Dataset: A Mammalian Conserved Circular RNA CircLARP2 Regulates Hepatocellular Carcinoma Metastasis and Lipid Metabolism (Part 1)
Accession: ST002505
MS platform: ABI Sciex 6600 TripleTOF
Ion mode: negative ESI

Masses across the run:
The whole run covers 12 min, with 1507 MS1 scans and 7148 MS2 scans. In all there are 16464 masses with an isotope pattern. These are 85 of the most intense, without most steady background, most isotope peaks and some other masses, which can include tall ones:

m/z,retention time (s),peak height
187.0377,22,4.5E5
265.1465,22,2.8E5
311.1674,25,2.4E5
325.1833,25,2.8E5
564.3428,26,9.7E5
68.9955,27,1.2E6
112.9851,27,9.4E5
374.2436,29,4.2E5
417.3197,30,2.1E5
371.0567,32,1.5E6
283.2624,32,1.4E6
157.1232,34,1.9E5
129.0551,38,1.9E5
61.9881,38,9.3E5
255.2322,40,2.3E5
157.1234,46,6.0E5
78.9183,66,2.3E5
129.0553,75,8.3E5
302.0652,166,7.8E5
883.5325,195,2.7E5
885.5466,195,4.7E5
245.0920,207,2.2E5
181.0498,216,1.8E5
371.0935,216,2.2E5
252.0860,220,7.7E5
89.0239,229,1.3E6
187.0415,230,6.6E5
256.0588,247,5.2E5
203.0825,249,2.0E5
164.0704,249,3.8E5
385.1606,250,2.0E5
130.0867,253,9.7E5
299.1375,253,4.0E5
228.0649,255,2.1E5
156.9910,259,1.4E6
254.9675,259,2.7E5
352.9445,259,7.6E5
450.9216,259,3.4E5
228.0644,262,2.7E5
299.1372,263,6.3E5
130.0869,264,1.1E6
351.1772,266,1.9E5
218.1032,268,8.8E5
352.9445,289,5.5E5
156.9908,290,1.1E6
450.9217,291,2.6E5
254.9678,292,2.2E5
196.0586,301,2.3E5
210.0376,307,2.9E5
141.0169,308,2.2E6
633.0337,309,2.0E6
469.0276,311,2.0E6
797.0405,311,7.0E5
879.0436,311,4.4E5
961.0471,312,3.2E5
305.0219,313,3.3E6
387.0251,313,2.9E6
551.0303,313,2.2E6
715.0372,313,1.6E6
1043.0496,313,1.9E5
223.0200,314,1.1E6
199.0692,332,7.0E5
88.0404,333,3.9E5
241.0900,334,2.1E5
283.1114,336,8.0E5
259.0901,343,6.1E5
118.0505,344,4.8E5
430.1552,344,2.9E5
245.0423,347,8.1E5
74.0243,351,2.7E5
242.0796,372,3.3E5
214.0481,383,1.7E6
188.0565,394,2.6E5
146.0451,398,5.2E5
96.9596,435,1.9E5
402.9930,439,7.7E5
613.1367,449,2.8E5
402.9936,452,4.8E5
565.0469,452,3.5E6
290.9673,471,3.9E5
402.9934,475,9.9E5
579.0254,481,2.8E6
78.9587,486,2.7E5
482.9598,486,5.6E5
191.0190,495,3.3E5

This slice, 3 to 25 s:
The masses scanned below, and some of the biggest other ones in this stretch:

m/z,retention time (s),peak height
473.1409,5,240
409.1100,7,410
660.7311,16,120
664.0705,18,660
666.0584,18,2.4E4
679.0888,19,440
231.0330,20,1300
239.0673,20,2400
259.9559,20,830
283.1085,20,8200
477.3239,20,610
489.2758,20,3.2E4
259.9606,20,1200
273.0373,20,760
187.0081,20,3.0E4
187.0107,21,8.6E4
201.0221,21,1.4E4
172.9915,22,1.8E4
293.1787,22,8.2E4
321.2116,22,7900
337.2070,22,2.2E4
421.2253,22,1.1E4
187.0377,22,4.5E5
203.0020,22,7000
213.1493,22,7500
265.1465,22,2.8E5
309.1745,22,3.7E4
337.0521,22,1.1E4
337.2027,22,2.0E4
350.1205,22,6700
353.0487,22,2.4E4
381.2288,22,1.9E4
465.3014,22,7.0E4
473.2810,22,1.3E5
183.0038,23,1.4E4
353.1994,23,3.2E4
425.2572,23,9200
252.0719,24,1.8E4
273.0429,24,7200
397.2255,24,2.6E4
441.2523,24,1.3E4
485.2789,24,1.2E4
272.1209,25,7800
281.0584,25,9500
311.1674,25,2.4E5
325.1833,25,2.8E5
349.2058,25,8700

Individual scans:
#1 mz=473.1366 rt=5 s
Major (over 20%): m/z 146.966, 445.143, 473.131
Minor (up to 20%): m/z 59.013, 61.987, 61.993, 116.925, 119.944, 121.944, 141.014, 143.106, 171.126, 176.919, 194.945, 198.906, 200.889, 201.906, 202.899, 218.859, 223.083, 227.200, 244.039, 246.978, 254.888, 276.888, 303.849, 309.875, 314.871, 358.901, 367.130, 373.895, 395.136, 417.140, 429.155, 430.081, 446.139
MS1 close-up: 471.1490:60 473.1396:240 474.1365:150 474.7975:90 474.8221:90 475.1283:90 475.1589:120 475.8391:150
Mass differences fit CO to 445.143. Fragments with one fitting formula: 59.013 C2H3O2-. No formula scored well. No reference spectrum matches.

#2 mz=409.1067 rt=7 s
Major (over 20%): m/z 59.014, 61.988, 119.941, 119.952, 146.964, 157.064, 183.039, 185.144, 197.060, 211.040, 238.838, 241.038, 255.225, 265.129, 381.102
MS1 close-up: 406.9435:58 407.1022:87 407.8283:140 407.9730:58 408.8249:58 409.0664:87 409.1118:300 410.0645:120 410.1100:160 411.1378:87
Fragments with one fitting formula: 59.014 C2H3O2-. Tentative formulas, best first: C18H21N2O7S- 0.27. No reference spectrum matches.

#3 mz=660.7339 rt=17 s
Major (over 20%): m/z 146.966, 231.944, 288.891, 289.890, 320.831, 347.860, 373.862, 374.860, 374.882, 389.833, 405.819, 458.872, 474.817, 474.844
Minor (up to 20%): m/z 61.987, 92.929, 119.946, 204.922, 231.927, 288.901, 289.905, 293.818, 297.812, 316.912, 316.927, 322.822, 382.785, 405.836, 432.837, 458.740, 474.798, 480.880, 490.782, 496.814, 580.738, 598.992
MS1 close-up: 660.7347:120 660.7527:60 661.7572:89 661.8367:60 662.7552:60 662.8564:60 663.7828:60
Likely inorganic or metal-containing ion. Estimated probability 0.65.

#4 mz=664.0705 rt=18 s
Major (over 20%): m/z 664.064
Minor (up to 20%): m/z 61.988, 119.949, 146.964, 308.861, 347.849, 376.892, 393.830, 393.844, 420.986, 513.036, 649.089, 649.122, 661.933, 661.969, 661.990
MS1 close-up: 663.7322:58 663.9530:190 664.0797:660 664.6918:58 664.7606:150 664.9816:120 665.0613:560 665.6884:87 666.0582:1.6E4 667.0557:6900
Likely inorganic or metal-containing ion. Estimated probability 0.65.

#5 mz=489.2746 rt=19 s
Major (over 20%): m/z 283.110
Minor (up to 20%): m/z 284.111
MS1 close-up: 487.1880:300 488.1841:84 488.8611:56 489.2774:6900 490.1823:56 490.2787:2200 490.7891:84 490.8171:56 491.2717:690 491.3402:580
Ion C28H42O5P-, likely [M-H]- of C28H43O5P; structure open. Estimated probability 0.78.
Assigned peaks:
- m/z 283.110 C14H20O4P-

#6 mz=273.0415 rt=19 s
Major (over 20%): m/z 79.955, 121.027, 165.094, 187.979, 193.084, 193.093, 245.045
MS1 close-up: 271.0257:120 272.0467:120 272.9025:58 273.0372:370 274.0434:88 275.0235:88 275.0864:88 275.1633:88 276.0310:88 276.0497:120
Mass differences fit CO to 245.045, SO3 to 193.084. No formula scored well. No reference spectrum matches.

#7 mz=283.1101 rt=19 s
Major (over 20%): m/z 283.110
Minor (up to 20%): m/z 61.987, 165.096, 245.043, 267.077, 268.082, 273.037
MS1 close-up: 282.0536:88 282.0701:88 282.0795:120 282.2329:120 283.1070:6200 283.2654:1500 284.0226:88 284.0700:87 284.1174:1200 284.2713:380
Comes out with scan 5, whose fragments include this mass, so it may be a piece broken off in the ion source. Going by this scan only: Ion formula probably C16H15N2O3-. A better scan would help confirm this. Estimated probability 0.77.
Assigned peaks:
- m/z 267.077 C15H11N2O3- loss of CH4
- m/z 283.110 C16H15N2O3- (precursor)

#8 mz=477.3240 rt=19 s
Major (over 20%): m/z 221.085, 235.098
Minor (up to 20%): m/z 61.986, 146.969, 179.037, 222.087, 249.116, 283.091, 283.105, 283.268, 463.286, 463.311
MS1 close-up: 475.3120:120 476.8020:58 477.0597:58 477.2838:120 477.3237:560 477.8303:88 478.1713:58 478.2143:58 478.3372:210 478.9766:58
Ion formula probably C28H45O6-. A better scan would help confirm this. Some main peaks are unassigned, so the spectrum may be mixed.

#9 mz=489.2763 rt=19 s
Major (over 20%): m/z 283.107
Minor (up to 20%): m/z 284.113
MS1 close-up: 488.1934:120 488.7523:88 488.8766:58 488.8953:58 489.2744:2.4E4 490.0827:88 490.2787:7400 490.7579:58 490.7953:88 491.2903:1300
Ion C28H42O5P-, likely [M-H]- of C28H43O5P; structure open. Estimated probability 0.78.
Assigned peaks:
- m/z 283.107 C14H20O4P-

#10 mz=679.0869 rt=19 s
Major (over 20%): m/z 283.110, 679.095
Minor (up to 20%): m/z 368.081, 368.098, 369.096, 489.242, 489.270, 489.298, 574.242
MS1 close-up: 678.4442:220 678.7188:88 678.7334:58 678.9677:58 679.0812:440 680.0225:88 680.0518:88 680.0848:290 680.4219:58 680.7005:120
No formula scored well. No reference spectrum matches. The spectrum may be mixed.

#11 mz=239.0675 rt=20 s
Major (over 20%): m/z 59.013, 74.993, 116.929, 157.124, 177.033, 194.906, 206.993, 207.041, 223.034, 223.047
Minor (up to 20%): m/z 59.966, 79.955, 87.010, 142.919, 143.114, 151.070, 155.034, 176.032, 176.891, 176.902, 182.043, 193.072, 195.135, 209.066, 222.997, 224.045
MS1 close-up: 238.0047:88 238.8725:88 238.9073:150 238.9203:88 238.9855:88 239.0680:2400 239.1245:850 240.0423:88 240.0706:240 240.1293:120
Mass differences fit CH4O to 207.041. Fragments with one fitting formula: 87.010 C3H3O3-, 59.013 C2H3O2-. No formula scored well. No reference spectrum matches.

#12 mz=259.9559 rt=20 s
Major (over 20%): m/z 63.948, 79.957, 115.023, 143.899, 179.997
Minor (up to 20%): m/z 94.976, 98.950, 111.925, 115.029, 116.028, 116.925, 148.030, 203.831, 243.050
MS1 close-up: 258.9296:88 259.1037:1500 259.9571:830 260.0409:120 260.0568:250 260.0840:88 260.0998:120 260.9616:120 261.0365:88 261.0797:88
Likely inorganic or metal-containing ion. Estimated probability 0.80.

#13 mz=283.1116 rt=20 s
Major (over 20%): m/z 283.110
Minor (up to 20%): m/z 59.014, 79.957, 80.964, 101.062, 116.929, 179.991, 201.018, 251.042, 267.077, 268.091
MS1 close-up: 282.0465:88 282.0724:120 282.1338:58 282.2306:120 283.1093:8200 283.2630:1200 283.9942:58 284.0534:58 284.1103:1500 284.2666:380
Appears at about the same time as scan 5, which has this ion among its fragments, so it may be a piece broken off in the ion source. Without that clue: Ion formula probably C16H15N2O3-. A better scan would help confirm this. Estimated probability 0.78.
Assigned peaks:
- m/z 59.014 C2H3O2-
- m/z 101.062 C5H9O2- loss of C11H6N2O
- m/z 267.077 C15H11N2O3- loss of CH4
- m/z 283.110 C16H15N2O3- (precursor)
Chance of each structure for C16H16N2O3 [M-H]-:
- 3-(3,4-dimethoxyphenyl)-N-pyridin-4-ylprop-2-enamide, COc1ccc(C=CC(=O)Nc2ccncc2)cc1OC: 0.33
- not listed: 0.67

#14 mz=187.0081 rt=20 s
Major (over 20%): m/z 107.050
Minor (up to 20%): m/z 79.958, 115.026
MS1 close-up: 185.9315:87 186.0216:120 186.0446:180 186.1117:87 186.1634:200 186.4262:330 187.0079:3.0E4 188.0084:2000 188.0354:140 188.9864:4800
[M-H]- of C7H8O4S, probably p-Cresol sulfate, Cc1ccc(OS(=O)(=O)O)cc1. Estimated probability 0.73. Class: Organic sulfuric acids and derivatives.
Assigned peaks:
- m/z 107.050 C7H7O- (piece *Oc1ccc(C)cc1)
Chance of each structure for C7H8O4S [M-H]-:
- p-Cresol sulfate, Cc1ccc(OS(=O)(=O)O)cc1: 0.73
- o-cresol sulfate, Cc1ccccc1OS(=O)(=O)O: 0.05
- not listed: 0.22

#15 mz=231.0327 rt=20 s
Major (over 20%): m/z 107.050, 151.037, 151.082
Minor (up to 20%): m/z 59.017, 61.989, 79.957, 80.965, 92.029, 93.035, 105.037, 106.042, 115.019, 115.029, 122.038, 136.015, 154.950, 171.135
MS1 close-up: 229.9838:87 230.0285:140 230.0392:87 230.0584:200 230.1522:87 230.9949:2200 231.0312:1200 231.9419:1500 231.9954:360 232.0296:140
Ion formula probably C9H11O5S-. A better scan would help confirm this. Estimated probability 0.78. The spectrum may be mixed.
Assigned peaks:
- m/z 107.050 C7H7O- loss of C2H4O4S

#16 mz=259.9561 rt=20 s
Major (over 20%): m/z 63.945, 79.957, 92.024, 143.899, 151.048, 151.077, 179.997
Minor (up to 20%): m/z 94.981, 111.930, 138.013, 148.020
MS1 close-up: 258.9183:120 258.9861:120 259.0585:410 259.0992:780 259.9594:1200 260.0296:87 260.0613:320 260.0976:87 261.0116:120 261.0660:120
Likely inorganic or metal-containing ion. Estimated probability 0.80.

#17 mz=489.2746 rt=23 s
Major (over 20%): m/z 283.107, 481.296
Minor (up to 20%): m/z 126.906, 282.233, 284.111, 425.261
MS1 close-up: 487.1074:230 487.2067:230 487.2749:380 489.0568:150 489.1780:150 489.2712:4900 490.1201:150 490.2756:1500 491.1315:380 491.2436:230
Ion C28H42O5P-, likely [M-H]- of C28H43O5P; structure open. A better scan would help confirm this. Estimated probability 0.86.
Assigned peaks:
- m/z 283.107 C14H20O4P-

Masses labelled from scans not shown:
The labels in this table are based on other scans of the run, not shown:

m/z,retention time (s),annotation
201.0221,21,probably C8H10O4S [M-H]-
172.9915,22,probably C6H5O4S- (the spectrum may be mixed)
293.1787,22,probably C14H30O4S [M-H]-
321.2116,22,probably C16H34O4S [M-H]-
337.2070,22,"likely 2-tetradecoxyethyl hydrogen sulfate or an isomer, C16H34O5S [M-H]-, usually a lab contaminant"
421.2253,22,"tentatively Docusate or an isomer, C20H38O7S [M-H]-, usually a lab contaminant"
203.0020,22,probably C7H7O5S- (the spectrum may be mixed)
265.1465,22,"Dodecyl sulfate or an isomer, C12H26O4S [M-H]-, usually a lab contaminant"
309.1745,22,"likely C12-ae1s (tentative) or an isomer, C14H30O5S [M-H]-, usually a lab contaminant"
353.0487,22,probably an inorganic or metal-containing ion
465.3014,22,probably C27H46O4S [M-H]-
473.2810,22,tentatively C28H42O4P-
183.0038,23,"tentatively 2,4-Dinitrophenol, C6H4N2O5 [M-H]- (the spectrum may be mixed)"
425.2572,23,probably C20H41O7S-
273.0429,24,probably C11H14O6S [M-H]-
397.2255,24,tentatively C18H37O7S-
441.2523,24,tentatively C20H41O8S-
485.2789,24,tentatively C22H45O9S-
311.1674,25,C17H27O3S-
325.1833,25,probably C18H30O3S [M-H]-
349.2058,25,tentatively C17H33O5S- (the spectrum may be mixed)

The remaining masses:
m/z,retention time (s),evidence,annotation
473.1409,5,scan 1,unlabelled
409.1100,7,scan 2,unlabelled
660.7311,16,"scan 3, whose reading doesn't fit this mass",unlabelled
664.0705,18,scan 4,probably an inorganic or metal-containing ion
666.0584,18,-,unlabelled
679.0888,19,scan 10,unlabelled
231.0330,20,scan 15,tentatively C9H11O5S- (the spectrum may be mixed)
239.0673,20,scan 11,unlabelled
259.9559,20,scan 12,probably an inorganic or metal-containing ion
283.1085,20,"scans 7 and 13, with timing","C16H15N2O3-, probably an in-source fragment of the molecule that gives 489.2758 (C28H43O5P)"
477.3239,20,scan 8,tentatively C28H45O6- (the spectrum may be mixed)
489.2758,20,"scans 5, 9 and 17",probably C28H43O5P [M-H]-
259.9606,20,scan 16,probably an inorganic or metal-containing ion
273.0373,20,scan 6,unlabelled
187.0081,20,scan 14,"likely p-Cresol sulfate, C7H8O4S [M-H]-"
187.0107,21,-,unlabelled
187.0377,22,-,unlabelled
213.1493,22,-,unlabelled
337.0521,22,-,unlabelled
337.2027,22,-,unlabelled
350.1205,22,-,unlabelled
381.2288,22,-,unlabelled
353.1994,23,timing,probably [M+CH3COO]- of the molecule that gives 293.1787 (C14H30O4S)
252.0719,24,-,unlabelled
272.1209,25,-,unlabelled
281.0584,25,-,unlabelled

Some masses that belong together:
- At 20 s, 2 masses probably come from one molecule, C28H43O5P: 489.2758 [M-H]- and 283.1085 fragment.
- At 22 s, 2 masses probably come from one molecule, C14H30O4S: 293.1787 [M-H]- and 353.1994 [M+CH3COO]-.